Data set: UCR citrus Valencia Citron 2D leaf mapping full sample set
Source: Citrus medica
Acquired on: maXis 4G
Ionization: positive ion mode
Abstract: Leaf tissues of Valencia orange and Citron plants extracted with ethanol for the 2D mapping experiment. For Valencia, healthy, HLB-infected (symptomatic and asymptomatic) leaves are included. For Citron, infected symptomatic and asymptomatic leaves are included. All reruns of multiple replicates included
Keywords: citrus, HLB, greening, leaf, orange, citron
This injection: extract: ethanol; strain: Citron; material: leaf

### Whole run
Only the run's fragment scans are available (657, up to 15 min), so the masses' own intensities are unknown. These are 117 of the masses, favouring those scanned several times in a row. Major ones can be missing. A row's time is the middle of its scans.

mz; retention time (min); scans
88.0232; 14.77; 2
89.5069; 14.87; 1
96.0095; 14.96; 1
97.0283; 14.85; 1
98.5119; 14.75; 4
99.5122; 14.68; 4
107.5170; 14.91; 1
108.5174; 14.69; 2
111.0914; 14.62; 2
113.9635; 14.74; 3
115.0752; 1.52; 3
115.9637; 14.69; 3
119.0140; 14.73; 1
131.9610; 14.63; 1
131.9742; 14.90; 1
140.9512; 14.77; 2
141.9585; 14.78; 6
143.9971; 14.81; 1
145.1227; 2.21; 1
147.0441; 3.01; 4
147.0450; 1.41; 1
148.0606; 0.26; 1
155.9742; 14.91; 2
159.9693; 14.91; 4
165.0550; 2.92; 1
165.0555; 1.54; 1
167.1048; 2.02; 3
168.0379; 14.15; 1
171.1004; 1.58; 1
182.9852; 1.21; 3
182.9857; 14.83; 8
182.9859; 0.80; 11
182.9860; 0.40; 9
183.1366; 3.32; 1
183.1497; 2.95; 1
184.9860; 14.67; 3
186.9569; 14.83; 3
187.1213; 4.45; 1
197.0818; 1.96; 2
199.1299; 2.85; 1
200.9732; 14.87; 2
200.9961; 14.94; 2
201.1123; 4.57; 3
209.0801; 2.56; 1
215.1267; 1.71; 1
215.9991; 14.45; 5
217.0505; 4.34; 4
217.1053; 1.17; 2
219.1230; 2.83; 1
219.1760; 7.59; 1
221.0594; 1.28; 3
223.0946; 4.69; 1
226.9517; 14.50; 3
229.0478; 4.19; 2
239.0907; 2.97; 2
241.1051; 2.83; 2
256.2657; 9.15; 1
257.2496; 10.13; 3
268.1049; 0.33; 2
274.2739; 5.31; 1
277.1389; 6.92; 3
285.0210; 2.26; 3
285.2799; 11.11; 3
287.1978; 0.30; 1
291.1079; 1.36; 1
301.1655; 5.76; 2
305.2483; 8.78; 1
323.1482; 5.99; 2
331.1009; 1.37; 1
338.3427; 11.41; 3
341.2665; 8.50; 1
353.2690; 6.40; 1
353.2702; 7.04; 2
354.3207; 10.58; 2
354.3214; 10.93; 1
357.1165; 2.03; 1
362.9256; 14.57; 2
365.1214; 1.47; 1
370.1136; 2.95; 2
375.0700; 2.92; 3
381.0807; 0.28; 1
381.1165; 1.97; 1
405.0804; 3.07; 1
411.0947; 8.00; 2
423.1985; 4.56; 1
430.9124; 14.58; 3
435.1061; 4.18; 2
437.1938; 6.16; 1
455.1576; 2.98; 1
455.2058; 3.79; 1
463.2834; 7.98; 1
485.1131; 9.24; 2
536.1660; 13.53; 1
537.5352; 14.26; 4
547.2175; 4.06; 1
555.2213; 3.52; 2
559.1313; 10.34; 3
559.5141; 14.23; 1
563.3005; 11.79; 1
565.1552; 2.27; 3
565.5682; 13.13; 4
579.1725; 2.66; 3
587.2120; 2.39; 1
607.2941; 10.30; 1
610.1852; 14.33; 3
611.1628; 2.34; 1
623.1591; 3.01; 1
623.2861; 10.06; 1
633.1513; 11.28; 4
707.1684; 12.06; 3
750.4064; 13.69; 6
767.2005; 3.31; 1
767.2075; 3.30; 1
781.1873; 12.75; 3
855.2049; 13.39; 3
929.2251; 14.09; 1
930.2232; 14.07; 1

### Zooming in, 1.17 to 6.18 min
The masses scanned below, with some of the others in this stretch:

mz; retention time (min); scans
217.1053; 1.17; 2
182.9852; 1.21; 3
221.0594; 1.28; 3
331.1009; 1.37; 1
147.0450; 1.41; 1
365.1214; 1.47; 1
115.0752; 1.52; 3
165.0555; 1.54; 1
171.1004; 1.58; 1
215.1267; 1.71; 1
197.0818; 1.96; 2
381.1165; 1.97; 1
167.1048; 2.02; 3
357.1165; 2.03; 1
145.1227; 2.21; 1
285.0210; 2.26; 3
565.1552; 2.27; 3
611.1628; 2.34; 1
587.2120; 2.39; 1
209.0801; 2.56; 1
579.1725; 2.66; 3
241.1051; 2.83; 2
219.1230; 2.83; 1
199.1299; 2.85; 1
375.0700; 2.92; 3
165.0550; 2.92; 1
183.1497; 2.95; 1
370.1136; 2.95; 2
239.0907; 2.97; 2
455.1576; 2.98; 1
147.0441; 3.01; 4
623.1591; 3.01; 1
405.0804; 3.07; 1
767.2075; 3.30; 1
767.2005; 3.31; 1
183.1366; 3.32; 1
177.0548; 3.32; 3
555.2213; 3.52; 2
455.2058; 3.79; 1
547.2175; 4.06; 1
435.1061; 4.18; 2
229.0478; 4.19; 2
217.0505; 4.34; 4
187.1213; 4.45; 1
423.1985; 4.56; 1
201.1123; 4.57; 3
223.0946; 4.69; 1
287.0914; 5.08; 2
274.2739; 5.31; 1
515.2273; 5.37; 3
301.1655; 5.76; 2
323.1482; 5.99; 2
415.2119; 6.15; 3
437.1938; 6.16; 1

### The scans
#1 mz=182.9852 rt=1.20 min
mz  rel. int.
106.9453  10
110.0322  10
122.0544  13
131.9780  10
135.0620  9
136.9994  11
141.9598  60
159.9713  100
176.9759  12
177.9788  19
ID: Likely inorganic or metal-containing ion. (p = 0.80)

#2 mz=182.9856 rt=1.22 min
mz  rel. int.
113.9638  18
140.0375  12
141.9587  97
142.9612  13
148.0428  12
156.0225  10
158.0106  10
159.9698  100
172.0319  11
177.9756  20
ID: Likely inorganic or metal-containing ion. (p = 0.80)

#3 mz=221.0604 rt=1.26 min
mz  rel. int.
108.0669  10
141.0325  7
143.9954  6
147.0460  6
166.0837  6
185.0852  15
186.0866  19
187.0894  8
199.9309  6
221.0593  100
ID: Ion formula C10H10ClN4+; adduct and structure open. A better scan would help confirm this.

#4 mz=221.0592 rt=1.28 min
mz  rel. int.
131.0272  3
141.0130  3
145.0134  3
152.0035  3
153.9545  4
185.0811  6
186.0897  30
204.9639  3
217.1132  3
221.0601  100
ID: Likely formula C10H9ClN4 ([M+H]+, ion C10H10ClN4+). A better scan would help confirm this. (p = 0.91).
Peak assignments: 221.0601 C10H10ClN4+ precursor; 185.0811 C10H9N4+ loss of HCl

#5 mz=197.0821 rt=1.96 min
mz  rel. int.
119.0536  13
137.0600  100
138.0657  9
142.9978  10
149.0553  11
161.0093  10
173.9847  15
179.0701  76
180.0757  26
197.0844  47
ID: Likely formula C10H12O4 ([M+H]+, ion C10H13O4+). A better scan would help confirm this. (p = 0.83).
Peak assignments: 179.0701 C10H11O3+ loss of H2O; 137.0600 C8H9O2+ loss of C2H4O2

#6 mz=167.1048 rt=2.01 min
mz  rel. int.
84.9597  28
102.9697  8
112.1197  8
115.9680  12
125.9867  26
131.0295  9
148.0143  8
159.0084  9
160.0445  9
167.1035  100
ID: Tentative composition C8H16NaO2+. A better scan would help confirm this.

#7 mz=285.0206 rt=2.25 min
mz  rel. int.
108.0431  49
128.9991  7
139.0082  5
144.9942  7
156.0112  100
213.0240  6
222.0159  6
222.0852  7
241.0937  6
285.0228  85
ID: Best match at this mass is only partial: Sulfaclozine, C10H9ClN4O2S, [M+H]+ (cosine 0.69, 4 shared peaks). Tentative formulas, best first: C7H13N2O6S2+ 0.17.

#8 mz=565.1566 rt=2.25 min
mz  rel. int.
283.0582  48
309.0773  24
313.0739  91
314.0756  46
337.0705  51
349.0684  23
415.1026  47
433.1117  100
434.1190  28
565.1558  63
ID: Likely formula C26H28O14 ([M+H]+, ion C26H29O14+). (p = 0.96).
Structure candidates for C26H28O14 [M+H]+, most likely first: Isovitexin 2''-O-arabinoside, O=c1cc(-c2ccc(O)cc2)oc2cc(O)c(C3OC(CO)C(O)C(O)C3OC3OCC(O)C(O)C3O)c(O)c12 (10%); O=c1cc(-c2ccc(O)cc2)oc2c(C3OC(CO)C(O)C(O)C3OC3OCC(O)C(O)C3O)c(O)cc(O)c12 (6%); O=c1cc(-c2ccc(O)cc2)oc2c(C3OC(CO)C(O)C(O)C3OC3OC(CO)C(O)C3O)c(O)cc(O)c12 (4%); not listed (80%)
Peak assignments: 565.1558 C26H29O14+ precursor; 433.1117 C21H21O10+; 415.1026 C21H19O9+; 337.0705 C19H13O6+; 313.0739 C10H17O11+; 309.0773 C18H13O5+; 283.0582 C16H11O5+

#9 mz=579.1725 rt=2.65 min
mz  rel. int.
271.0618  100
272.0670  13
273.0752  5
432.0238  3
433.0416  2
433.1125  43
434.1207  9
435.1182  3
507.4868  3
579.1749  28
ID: Ion formula C27H31O14+; adduct and structure open. A better scan would help confirm this.

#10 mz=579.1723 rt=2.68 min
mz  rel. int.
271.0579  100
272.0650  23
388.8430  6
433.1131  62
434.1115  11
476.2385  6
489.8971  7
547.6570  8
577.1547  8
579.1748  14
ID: Likely formula C27H30O14 ([M+H]+, ion C27H31O14+). A better scan would help confirm this. (p = 0.75).
Peak assignments: 579.1748 C27H31O14+ precursor; 433.1131 C21H21O10+; 271.0579 C15H11O5+

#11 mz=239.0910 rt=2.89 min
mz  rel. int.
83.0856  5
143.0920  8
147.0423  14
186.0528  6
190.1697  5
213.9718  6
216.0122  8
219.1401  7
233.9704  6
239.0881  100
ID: Tentative composition C10H16NaO5+. Another ion of the same compound would help confirm this.

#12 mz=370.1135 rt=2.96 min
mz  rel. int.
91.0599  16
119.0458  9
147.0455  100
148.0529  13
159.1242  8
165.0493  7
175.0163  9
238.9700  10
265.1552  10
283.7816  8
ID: Tentative composition C16H20NO9+. A better scan would help confirm this.

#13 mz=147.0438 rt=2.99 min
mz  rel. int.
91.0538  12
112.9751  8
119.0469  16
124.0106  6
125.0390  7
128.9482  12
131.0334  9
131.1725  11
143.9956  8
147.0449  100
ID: Ion formula C9H7O2+; adduct and structure open.

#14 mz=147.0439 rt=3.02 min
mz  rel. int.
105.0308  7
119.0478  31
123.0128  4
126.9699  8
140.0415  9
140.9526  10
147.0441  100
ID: Tentative composition C9H7O2+.

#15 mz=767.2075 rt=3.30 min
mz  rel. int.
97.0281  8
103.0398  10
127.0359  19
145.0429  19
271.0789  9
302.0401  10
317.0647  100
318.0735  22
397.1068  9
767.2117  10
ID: Tentative composition C34H39O20+. A better scan would help confirm this. (p = 0.77).
Peak assignments: 397.1068 C25H17O5+; 317.0647 C16H13O7+; 271.0789 C12H15O7+; 103.0398 C4H7O3+; 97.0281 C5H5O2+

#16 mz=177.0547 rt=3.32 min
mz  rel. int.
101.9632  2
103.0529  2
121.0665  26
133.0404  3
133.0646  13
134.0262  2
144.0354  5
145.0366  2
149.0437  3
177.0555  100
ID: Ion formula C10H9O3+; adduct and structure open. A better scan would help confirm this.

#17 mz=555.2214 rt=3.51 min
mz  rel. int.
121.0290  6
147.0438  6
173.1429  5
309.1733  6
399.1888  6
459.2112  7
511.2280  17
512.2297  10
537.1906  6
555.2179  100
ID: Tentative composition C28H36NaO10+. A better scan would help confirm this.

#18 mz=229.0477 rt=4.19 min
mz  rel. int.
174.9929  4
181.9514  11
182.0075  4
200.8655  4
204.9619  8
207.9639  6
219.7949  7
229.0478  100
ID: Ion formula C11H10NaO4+; adduct and structure open. Another ion of the same compound would help confirm this.

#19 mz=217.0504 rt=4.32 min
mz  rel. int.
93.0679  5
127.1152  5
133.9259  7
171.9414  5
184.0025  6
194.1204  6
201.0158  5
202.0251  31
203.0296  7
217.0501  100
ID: Ion formula C12H9O4+; adduct and structure open. A better scan would help confirm this.

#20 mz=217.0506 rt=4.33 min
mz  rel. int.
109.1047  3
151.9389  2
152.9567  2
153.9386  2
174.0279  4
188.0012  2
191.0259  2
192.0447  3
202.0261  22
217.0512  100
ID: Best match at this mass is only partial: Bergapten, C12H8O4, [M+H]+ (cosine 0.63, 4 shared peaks).

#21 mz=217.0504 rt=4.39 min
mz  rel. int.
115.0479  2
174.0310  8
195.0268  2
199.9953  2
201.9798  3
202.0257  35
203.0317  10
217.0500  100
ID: Likely Bergapten, COc1c2ccoc2cc2oc(=O)ccc12 or a close isomer (C12H8O4, [M+H]+). (p = 0.72).
Structure candidates for C12H8O4 [M+H]+, most likely first: Bergapten, COc1c2ccoc2cc2oc(=O)ccc12 (45%); methoxsalen, COc1c2occc2cc2ccc(=O)oc12 (6%); 4-methoxyfuro[2,3-f]chromen-7-one, COc1cc2oc(=O)ccc2c2occc12 (6%); not listed (43%)

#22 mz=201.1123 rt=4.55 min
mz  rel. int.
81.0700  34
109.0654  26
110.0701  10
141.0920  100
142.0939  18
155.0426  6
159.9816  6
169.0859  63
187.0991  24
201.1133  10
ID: Ion formula C10H17O4+; adduct and structure open. A better scan would help confirm this.

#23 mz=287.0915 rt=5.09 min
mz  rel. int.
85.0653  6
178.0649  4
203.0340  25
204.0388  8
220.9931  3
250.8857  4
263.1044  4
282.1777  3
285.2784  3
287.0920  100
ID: Tentative composition C16H15O5+.

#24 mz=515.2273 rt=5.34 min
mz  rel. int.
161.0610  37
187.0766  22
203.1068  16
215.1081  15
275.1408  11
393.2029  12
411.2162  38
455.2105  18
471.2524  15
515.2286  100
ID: Tentative composition C28H35O9+.

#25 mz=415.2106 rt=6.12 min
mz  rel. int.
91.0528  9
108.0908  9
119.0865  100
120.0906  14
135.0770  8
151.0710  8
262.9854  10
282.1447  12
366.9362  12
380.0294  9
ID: Tentative composition C24H31O6+. (p = 0.74).
Peak assignments: 119.0865 C9H11+; 91.0528 C7H7+

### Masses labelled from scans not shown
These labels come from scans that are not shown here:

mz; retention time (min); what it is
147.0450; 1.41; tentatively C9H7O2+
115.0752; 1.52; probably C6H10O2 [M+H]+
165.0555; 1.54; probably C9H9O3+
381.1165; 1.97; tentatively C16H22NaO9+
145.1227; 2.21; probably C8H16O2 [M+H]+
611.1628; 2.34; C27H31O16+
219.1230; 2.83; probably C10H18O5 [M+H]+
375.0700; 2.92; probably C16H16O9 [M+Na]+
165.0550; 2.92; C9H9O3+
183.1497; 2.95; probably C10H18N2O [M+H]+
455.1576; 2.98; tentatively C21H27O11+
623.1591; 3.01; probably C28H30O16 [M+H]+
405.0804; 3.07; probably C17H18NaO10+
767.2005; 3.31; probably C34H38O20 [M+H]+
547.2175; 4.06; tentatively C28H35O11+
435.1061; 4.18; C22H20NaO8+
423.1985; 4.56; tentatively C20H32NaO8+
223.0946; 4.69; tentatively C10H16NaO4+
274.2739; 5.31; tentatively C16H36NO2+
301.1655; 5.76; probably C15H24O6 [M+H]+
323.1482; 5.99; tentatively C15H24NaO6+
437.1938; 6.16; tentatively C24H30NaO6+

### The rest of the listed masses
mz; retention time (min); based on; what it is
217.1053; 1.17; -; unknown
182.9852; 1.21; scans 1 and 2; probably an inorganic or metal-containing ion
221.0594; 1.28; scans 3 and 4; probably C10H9ClN4 [M+H]+
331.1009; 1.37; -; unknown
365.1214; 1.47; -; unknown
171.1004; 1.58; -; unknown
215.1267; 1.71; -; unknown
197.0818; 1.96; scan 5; probably C10H12O4 [M+H]+
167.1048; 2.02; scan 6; tentatively C8H16NaO2+
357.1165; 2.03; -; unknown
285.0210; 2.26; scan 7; unknown
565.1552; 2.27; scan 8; probably C26H28O14 [M+H]+
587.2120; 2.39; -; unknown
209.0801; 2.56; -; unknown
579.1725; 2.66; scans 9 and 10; probably C27H30O14 [M+H]+
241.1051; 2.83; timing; probably [M+Na]+ of the molecule that gives 219.1230 (C10H18O5)
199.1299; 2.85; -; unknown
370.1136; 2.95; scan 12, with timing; probably [M+NH4]+ of the molecule that gives 375.0700 (C16H16O9)
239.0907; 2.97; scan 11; tentatively C10H16NaO5+
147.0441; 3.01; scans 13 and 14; probably C9H7O2+
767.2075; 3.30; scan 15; tentatively C34H39O20+
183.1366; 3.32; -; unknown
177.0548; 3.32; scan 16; probably C10H9O3+
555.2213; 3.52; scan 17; tentatively C28H36NaO10+
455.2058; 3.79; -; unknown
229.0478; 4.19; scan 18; probably C11H10NaO4+
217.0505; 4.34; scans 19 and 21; likely Bergapten or an isomer, C12H8O4 [M+H]+
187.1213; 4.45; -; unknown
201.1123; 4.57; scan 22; probably C10H17O4+
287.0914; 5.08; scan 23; tentatively C16H15O5+
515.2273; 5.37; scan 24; tentatively C28H35O9+
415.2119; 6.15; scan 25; tentatively C24H31O6+

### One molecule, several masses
- At 2.83 min, 2 masses probably come from one molecule, C10H18O5: 219.1230 [M+H]+ and 241.1051 [M+Na]+.
- At 2.92 min, 2 masses probably come from one molecule, C16H16O9: 375.0700 [M+Na]+ and 370.1136 [M+NH4]+.